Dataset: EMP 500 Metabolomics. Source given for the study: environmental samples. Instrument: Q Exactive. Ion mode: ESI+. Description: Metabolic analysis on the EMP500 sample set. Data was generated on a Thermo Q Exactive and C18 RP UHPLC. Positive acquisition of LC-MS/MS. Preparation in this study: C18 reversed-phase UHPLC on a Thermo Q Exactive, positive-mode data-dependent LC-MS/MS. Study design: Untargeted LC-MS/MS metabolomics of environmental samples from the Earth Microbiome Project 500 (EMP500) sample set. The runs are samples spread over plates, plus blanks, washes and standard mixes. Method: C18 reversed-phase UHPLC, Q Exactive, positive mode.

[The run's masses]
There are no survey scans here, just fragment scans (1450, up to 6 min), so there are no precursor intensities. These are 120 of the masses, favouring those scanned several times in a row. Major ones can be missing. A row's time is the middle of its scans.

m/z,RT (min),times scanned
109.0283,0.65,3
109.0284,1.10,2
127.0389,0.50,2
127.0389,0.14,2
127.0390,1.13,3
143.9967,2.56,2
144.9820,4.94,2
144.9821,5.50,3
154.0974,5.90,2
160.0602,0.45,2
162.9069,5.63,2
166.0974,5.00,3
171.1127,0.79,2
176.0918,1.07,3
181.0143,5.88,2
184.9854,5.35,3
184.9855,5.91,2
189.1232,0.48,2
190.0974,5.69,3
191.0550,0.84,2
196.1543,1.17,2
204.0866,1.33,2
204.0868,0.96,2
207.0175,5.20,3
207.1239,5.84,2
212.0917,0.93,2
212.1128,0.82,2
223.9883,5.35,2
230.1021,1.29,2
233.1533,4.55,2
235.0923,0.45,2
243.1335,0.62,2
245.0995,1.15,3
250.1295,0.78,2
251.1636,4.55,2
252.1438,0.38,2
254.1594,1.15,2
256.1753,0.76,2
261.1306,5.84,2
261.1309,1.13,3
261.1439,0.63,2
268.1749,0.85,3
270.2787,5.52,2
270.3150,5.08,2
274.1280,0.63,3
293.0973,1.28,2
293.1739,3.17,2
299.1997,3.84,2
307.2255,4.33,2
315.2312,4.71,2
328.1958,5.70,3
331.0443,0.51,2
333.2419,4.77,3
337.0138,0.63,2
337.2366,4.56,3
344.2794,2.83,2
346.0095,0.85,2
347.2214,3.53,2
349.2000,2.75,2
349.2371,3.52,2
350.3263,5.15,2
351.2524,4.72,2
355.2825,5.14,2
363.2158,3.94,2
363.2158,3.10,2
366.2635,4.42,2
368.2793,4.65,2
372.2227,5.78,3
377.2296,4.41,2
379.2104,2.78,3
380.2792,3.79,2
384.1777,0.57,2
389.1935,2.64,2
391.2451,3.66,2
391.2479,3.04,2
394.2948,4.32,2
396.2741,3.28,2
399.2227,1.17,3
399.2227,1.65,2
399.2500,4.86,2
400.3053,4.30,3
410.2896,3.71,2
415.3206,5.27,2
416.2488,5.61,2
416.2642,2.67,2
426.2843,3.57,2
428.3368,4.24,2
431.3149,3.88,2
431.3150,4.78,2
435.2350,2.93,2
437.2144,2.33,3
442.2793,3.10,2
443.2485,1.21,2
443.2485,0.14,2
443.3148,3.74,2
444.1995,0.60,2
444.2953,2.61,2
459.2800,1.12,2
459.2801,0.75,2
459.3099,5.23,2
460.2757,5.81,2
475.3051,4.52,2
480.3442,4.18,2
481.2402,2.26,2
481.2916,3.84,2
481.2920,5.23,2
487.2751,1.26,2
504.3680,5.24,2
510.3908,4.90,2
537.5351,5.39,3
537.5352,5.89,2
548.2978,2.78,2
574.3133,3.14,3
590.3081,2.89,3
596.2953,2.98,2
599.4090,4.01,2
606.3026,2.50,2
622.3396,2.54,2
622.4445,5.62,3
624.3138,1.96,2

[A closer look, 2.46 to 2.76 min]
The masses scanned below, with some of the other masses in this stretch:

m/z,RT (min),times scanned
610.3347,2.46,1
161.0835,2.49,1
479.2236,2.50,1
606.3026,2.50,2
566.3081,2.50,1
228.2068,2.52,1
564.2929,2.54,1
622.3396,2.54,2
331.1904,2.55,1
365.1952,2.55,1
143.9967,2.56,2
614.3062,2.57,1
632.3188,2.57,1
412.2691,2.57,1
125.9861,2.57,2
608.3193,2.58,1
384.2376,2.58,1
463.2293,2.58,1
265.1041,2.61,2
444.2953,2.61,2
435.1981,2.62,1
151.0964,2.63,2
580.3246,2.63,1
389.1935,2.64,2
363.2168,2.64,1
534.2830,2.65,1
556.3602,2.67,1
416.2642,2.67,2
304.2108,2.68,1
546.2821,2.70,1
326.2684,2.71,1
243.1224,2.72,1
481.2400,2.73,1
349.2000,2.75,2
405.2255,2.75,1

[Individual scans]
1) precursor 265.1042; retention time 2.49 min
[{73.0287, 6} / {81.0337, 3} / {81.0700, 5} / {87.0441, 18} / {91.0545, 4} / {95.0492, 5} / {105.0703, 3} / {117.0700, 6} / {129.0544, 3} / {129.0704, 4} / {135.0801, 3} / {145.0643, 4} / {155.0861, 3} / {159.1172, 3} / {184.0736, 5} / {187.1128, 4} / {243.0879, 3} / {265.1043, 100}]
By mass alone: 155.0861 C12H11+, 129.0704 C10H9+, 105.0703 C8H9+, 95.0492 C6H7O+, 91.0545 C7H7+, 87.0441 C4H7O2+, 81.0700 C6H9+, 81.0337 C5H5O+, 73.0287 C3H5O2+. Often a marker: 91.0545 (benzyl or tropylium); isomers are possible. Formula candidates: C12H18NaO5+ 0.08.

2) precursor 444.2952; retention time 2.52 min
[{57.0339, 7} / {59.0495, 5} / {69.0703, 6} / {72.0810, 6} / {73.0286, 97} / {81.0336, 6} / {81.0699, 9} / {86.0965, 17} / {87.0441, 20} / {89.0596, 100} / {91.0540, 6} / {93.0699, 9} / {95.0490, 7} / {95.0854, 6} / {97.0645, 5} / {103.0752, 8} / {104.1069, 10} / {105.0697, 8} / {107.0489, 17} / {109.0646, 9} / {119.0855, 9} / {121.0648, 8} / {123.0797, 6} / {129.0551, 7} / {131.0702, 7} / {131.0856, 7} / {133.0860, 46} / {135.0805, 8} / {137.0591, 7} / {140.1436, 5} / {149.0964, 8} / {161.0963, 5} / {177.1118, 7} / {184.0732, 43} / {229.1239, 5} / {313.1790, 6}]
Formula candidates: C23H42NO7+ 0.82. If C23H42NO7+: assigned ions: 313.1790 C20H25O3+, 177.1118 C8H17O4+, 161.0963 C11H13O+, 149.0964 C10H13O+, 137.0591 C8H9O2+, 135.0805 C9H11O+, 133.0860 C6H13O3+, 131.0856 C10H11+, 131.0702 C6H11O3+, 129.0551 C6H9O3+, 123.0797 C8H11O+, 121.0648 C8H9O+, 119.0855 C9H11+, 109.0646 C7H9O+, 107.0489 C7H7O+, 105.0697 C8H9+, 103.0752 C5H11O2+, 97.0645 C6H9O+, 95.0854 C7H11+, 95.0490 C6H7O+, 93.0699 C7H9+, 91.0540 C7H7+, 89.0596 C4H9O2+, 87.0441 C4H7O2+, 81.0699 C6H9+, 81.0336 C5H5O+, 73.0286 C3H5O2+, 69.0703 C5H9+, 59.0495 C3H7O+, 57.0339 C3H5O+.

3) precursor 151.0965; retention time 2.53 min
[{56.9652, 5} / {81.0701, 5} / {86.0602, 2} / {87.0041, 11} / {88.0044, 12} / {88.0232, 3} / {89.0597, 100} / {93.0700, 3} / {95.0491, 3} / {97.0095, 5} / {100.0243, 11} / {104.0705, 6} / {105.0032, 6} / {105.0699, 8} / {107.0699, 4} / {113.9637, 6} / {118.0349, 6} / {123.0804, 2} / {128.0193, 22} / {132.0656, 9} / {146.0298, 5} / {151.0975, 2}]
Likely Triethylene glycol, OCCOCCOCCO (C6H14O4, [M+H]+).
Assigned peaks:
89.0597: C4H9O2+ from *CCOCCO
107.0699: C4H11O3+
151.0975: C6H15O4+ precursor
Chance of each structure for C6H14O4 [M+H]+:
Triethylene glycol, OCCOCCOCCO, p=0.77
none of these, p=0.23

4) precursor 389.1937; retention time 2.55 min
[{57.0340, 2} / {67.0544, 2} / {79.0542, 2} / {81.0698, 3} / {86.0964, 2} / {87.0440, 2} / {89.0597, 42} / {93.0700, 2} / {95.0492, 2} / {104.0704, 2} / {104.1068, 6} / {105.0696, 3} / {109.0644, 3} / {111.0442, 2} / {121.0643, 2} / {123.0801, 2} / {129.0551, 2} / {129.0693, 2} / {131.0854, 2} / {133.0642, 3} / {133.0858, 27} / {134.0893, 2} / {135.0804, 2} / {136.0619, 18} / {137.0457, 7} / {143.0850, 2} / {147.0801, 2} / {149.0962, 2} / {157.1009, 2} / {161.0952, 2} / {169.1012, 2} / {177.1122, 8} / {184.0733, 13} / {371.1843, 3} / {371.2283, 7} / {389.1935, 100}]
By mass alone: 157.1009 C12H13+, 137.0457 C5H5N4O+, 136.0619 C5H6N5+, 133.0858 C6H13O3+, 105.0696 C8H9+, 104.1068 C5H14NO+, 95.0492 C6H7O+, 93.0700 C7H9+, 89.0597 C4H9O2+, 86.0964 C5H12N+, 81.0698 C6H9+, 67.0544 C5H7+. Often a marker: 136.0619 (protonated adenine), 133.0858 (polyethylene glycol unit), 104.1068 (choline); isomers are possible.

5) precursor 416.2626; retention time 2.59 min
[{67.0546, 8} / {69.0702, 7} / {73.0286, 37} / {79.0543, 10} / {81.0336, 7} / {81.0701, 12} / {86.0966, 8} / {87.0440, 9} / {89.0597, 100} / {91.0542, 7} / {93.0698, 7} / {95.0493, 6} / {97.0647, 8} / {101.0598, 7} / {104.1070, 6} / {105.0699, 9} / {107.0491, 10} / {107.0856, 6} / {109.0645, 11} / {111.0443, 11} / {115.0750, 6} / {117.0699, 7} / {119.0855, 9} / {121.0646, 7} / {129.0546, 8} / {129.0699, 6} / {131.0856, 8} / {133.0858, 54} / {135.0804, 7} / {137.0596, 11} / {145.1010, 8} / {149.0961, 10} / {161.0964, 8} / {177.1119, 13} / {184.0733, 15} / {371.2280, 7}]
Formula candidates: C21H38NO7+ 0.53. If C21H38NO7+: assigned product ions: 177.1119 C8H17O4+, 161.0964 C11H13O+, 149.0961 C10H13O+, 145.1010 C11H13+, 137.0596 C8H9O2+, 135.0804 C9H11O+, 133.0858 C6H13O3+, 131.0856 C10H11+, 129.0699 C10H9+, 129.0546 C6H9O3+, 121.0646 C8H9O+, 119.0855 C9H11+, 117.0699 C9H9+, 115.0750 C6H11O2+, 111.0443 C6H7O2+, 109.0645 C7H9O+, 107.0856 C8H11+, 107.0491 C7H7O+, 105.0699 C8H9+, 101.0598 C5H9O2+, 97.0647 C6H9O+, 95.0493 C6H7O+, 93.0698 C7H9+, 91.0542 C7H7+, 89.0597 C4H9O2+, 87.0440 C4H7O2+, 81.0701 C6H9+, 81.0336 C5H5O+, 79.0543 C6H7+, 73.0286 C3H5O2+, 69.0702 C5H9+, 67.0546 C5H7+.

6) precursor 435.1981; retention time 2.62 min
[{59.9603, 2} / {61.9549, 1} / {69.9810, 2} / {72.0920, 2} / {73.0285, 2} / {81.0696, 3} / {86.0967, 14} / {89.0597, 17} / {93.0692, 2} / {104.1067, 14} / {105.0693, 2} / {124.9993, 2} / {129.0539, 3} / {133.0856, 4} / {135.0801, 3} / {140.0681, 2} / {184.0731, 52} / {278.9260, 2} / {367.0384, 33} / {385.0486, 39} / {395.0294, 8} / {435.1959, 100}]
By mass alone: 104.1067 C5H14NO+, 89.0597 C4H9O2+, 86.0967 C5H12N+. Often a marker: 104.1067 (choline), 89.0597 (polyethylene glycol unit); isomers are possible.

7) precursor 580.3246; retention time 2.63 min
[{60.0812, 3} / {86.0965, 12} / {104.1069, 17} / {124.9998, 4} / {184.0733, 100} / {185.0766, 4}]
By mass alone: 104.1069 C5H14NO+, 86.0965 C5H12N+. Often a marker: 104.1069 (choline); isomers are possible.

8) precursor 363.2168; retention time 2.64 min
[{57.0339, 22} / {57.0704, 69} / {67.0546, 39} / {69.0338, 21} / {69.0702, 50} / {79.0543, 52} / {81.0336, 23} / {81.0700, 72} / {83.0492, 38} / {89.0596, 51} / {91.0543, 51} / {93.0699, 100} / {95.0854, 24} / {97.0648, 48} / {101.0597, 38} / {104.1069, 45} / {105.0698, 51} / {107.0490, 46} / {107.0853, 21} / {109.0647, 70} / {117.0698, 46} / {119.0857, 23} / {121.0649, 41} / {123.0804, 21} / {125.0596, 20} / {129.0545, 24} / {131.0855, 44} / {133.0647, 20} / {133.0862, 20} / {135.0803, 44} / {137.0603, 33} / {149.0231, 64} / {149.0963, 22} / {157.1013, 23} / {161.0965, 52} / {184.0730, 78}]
By mass alone: 157.1013 C12H13+, 149.0963 C10H13O+, 137.0603 C8H9O2+, 135.0803 C9H11O+, 133.0862 C6H13O3+, 131.0855 C10H11+, 129.0545 C6H9O3+, 125.0596 C7H9O2+, 123.0804 C8H11O+, 121.0649 C8H9O+, 119.0857 C9H11+, 117.0698 C9H9+, 109.0647 C7H9O+, 107.0853 C8H11+, 107.0490 C7H7O+, 105.0698 C8H9+, 104.1069 C5H14NO+, 101.0597 C5H9O2+, 97.0648 C6H9O+, 95.0854 C7H11+, 93.0699 C7H9+, 91.0543 C7H7+, 89.0596 C4H9O2+, 83.0492 C5H7O+, 81.0700 C6H9+, 81.0336 C5H5O+, 79.0543 C6H7+, 69.0702 C5H9+, 69.0338 C4H5O+, 67.0546 C5H7+, 57.0704 C4H9+, 57.0339 C3H5O+. Often a marker: 133.0862 (polyethylene glycol unit), 104.1069 (choline), 91.0543 (benzyl or tropylium); isomers are possible.

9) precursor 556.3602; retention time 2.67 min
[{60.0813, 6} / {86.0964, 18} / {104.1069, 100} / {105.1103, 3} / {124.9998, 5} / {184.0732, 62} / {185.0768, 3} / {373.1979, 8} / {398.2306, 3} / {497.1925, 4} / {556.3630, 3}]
A weak lead: LPC 18:0;O2, C26H54NO9P, [M+H]+.
Assigned peaks:
60.0813: C3H10N+
86.0964: C5H12N+
104.1069: C5H14NO+
124.9998: C2H6O4P+
184.0732: C5H15NO4P+
373.1979: C15H34O8P+
556.3630: C26H55NO9P+ precursor

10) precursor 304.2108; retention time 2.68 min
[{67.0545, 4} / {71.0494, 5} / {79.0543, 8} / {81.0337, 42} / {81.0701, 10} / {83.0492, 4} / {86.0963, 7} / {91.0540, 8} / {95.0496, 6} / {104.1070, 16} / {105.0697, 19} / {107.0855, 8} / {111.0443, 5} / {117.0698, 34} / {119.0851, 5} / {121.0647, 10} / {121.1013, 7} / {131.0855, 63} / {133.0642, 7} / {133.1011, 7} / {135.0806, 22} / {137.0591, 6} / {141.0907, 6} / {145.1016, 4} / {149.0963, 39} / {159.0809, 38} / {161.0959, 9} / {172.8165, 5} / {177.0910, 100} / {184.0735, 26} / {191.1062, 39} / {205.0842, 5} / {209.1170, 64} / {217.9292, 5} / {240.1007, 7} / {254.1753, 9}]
Formula candidates: C15H30NO5+ 0.51. If C15H30NO5+: fragments: 254.1753 C14H24NO3+, 209.1170 C12H17O3+, 191.1062 C12H15O2+, 161.0959 C11H13O+, 159.0809 C11H11O+, 149.0963 C10H13O+, 145.1016 C11H13+, 141.0907 C8H13O2+, 137.0591 C8H9O2+, 135.0806 C9H11O+, 133.1011 C10H13+, 133.0642 C9H9O+, 131.0855 C10H11+, 121.1013 C9H13+, 121.0647 C8H9O+, 119.0851 C9H11+, 117.0698 C9H9+, 111.0443 C6H7O2+, 107.0855 C8H11+, 105.0697 C8H9+, 104.1070 C5H14NO+, 95.0496 C6H7O+, 91.0540 C7H7+, 86.0963 C5H12N+, 83.0492 C5H7O+, 81.0701 C6H9+, 81.0337 C5H5O+, 79.0543 C6H7+, 71.0494 C4H7O+, 67.0545 C5H7+.

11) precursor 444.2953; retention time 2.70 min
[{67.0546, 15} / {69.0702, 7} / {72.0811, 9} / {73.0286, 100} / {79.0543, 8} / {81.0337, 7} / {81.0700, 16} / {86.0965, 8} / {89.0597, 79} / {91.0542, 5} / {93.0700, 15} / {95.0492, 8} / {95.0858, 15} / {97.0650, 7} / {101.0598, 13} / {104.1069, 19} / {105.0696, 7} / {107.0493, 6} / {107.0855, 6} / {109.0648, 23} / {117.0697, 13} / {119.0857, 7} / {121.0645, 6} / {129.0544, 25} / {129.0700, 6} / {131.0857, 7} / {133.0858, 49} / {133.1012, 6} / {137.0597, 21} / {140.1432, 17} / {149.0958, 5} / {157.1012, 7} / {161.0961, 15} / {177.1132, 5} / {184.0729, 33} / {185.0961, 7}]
Formula candidates: C23H42NO7+ 0.83. If C23H42NO7+: assigned product ions: 185.0961 C13H13O+, 161.0961 C11H13O+, 157.1012 C12H13+, 149.0958 C10H13O+, 137.0597 C8H9O2+, 133.1012 C10H13+, 133.0858 C6H13O3+, 131.0857 C10H11+, 129.0700 C10H9+, 129.0544 C6H9O3+, 121.0645 C8H9O+, 119.0857 C9H11+, 117.0697 C9H9+, 109.0648 C7H9O+, 107.0855 C8H11+, 107.0493 C7H7O+, 105.0696 C8H9+, 101.0598 C5H9O2+, 97.0650 C6H9O+, 95.0858 C7H11+, 95.0492 C6H7O+, 93.0700 C7H9+, 91.0542 C7H7+, 89.0597 C4H9O2+, 81.0700 C6H9+, 81.0337 C5H5O+, 79.0543 C6H7+, 73.0286 C3H5O2+, 69.0702 C5H9+, 67.0546 C5H7+.

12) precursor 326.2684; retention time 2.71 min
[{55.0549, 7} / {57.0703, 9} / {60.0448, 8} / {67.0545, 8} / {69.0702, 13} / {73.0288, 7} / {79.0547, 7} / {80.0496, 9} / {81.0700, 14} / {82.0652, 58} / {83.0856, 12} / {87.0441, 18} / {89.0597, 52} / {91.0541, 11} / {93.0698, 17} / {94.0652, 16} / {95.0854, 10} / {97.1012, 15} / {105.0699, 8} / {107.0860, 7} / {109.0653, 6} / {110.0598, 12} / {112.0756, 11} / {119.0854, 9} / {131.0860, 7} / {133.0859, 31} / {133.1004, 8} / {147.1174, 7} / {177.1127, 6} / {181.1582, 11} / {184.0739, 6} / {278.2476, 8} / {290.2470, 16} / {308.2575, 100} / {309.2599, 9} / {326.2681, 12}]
A weak lead: SPB 19:3;O3, C19H35NO3, [M+H]+.
Assigned peaks:
55.0549: C4H7+
57.0703: C4H9+
60.0448: C2H6NO+
67.0545: C5H7+
69.0702: C5H9+
73.0288: C3H5O2+
79.0547: C6H7+
80.0496: C5H6N+
81.0700: C6H9+
82.0652: C5H8N+
83.0856: C6H11+
87.0441: C4H7O2+
91.0541: C7H7+
93.0698: C7H9+
94.0652: C6H8N+
95.0854: C7H11+
97.1012: C7H13+
105.0699: C8H9+
107.0860: C8H11+
109.0653: C7H9O+
110.0598: C6H8NO+
112.0756: C6H10NO+
119.0854: C9H11+
131.0860: C10H11+
133.1004: C10H13+
147.1174: C11H15+
181.1582: C12H21O+
278.2476: C18H32NO+
290.2470: C19H32NO+
308.2575: C19H34NO2+
326.2681: C19H36NO3+ precursor

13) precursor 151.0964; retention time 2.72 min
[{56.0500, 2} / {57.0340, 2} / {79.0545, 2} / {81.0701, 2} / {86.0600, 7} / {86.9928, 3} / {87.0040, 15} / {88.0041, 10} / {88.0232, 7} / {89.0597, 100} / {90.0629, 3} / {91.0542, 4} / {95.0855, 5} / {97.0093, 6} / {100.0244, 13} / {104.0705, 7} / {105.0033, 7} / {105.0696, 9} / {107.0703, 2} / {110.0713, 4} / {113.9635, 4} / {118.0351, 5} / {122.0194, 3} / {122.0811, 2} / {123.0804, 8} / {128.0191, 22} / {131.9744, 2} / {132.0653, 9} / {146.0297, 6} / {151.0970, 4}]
[M+H]+ of C6H14O4; best candidate, uncertain: Triethylene glycol, OCCOCCOCCO.
Assigned peaks:
89.0597: C4H9O2+
151.0970: C6H15O4+ precursor
Chance of each structure for C6H14O4 [M+H]+:
Triethylene glycol, OCCOCCOCCO, p=0.67
none of these, p=0.33

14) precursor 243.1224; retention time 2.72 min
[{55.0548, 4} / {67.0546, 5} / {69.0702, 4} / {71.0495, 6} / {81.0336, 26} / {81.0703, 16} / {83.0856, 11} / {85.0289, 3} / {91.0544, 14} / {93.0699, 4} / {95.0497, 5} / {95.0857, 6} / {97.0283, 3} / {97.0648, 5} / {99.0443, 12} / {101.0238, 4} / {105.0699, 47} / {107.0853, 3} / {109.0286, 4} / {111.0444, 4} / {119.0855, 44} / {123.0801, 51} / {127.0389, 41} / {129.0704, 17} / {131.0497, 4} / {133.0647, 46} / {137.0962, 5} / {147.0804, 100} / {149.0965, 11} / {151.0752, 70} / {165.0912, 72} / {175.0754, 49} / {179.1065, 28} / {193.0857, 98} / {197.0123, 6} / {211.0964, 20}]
Ion C12H19O5+, likely [M+H]+ of C12H18O5; structure open.
Assigned peaks:
67.0546: C5H7+
71.0495: C4H7O+
81.0336: C5H5O+
81.0703: C6H9+
83.0856: C6H11+
91.0544: C7H7+
95.0497: C6H7O+
95.0857: C7H11+
97.0648: C6H9O+
99.0443: C5H7O2+
105.0699: C8H9+
119.0855: C9H11+
123.0801: C8H11O+
127.0389: C6H7O3+
129.0704: C10H9+
131.0497: C9H7O+
133.0647: C9H9O+
137.0962: C9H13O+
147.0804: C10H11O+
149.0965: C10H13O+
151.0752: C9H11O2+
165.0912: C10H13O2+
175.0754: C11H11O2+
179.1065: C11H15O2+
193.0857: C11H13O3+
211.0964: C11H15O4+

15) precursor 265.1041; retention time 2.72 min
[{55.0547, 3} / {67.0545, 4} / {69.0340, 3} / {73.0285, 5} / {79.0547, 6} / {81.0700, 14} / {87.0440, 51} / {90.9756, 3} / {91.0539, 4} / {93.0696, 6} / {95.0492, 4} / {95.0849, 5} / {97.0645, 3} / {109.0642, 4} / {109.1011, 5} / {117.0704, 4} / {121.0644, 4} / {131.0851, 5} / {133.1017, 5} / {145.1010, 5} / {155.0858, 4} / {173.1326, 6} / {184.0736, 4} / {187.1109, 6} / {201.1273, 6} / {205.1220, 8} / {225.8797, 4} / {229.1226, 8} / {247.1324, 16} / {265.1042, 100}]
Ion formula probably C12H18NaO5+.
Assigned peaks:
55.0547: C4H7+
67.0545: C5H7+
69.0340: C4H5O+
73.0285: C3H5O2+
79.0547: C6H7+
81.0700: C6H9+
87.0440: C4H7O2+
91.0539: C7H7+
93.0696: C7H9+
95.0492: C6H7O+
95.0849: C7H11+
97.0645: C6H9O+
109.0642: C7H9O+
109.1011: C8H13+
117.0704: C9H9+
121.0644: C8H9O+
131.0851: C10H11+
133.1017: C10H13+
145.1010: C11H13+
265.1042: C12H18NaO5+ precursor

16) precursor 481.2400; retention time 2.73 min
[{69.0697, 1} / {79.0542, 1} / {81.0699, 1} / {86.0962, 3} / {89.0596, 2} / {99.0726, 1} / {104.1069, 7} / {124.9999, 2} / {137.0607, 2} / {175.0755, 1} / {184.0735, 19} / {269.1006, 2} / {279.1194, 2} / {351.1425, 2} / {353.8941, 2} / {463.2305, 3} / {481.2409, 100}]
Neutral losses: H2O to 463.2305. By mass alone: 104.1069 C5H14NO+, 89.0596 C4H9O2+, 86.0962 C5H12N+, 81.0699 C6H9+, 79.0542 C6H7+, 69.0697 C5H9+. Often a marker: 104.1069 (choline); isomers are possible.

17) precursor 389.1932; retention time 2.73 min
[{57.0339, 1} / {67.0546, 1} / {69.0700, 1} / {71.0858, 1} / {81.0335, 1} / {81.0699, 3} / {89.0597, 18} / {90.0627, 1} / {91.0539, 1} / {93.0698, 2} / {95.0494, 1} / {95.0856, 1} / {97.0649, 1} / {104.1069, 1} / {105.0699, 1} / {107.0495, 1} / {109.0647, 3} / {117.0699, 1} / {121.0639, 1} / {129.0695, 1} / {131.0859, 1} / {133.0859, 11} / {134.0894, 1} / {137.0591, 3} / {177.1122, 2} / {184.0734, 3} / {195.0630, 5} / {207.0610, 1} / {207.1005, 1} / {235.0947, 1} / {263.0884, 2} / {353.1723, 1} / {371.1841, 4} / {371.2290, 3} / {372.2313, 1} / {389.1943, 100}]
Ion C20H30NaO6+, likely [M+Na]+ of C20H30O6; structure open.
Assigned peaks:
67.0546: C5H7+
69.0700: C5H9+
71.0858: C5H11+
81.0335: C5H5O+
81.0699: C6H9+
89.0597: C4H9O2+
91.0539: C7H7+
93.0698: C7H9+
95.0856: C7H11+
97.0649: C6H9O+
105.0699: C8H9+
107.0495: C7H7O+
109.0647: C7H9O+
117.0699: C9H9+
121.0639: C8H9O+
129.0695: C10H9+
131.0859: C10H11+
133.0859: C6H13O3+
137.0591: C8H9O2+
177.1122: C8H17O4+
195.0630: C8H12NaO4+
207.1005: C12H15O3+
235.0947: C11H16NaO4+
263.0884: C12H16NaO5+
371.1841: C20H28NaO5+
389.1943: C20H30NaO6+ precursor

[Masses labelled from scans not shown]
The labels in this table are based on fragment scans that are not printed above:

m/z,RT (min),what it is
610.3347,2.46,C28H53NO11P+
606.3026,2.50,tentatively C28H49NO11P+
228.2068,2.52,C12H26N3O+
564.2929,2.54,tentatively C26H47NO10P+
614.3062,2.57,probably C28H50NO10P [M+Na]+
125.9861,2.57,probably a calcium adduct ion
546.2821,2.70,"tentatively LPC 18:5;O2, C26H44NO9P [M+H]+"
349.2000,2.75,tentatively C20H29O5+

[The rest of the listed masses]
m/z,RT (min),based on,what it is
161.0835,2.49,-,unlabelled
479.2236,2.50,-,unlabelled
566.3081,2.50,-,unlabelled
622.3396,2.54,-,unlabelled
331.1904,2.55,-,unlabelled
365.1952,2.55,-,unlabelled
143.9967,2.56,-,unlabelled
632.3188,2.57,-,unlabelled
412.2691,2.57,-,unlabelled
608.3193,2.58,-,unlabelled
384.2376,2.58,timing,probably [M+NH4]+ of the molecule that gives 389.1935 (C20H30O6)
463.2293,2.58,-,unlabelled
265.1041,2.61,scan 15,tentatively C12H18NaO5+
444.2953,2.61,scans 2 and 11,unlabelled
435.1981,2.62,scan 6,unlabelled
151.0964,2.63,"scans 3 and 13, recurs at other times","likely Triethylene glycol, C6H14O4 [M+H]+, usually a lab contaminant (perhaps background, or a peak's tail)"
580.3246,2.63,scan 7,unlabelled
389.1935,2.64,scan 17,probably C20H30O6 [M+Na]+
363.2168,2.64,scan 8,unlabelled
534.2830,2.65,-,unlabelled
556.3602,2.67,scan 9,"tentatively LPC 18:0;O2, C26H54NO9P [M+H]+"
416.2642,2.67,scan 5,unlabelled
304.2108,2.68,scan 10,unlabelled
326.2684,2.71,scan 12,"tentatively SPB 19:3;O3, C19H35NO3 [M+H]+"
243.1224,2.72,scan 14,probably C12H18O5 [M+H]+
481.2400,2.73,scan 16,unlabelled
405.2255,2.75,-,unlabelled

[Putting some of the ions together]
- At 2.64 min, 2 masses probably come from one molecule, C20H30O6: 389.1935 [M+Na]+ and 384.2376 [M+NH4]+.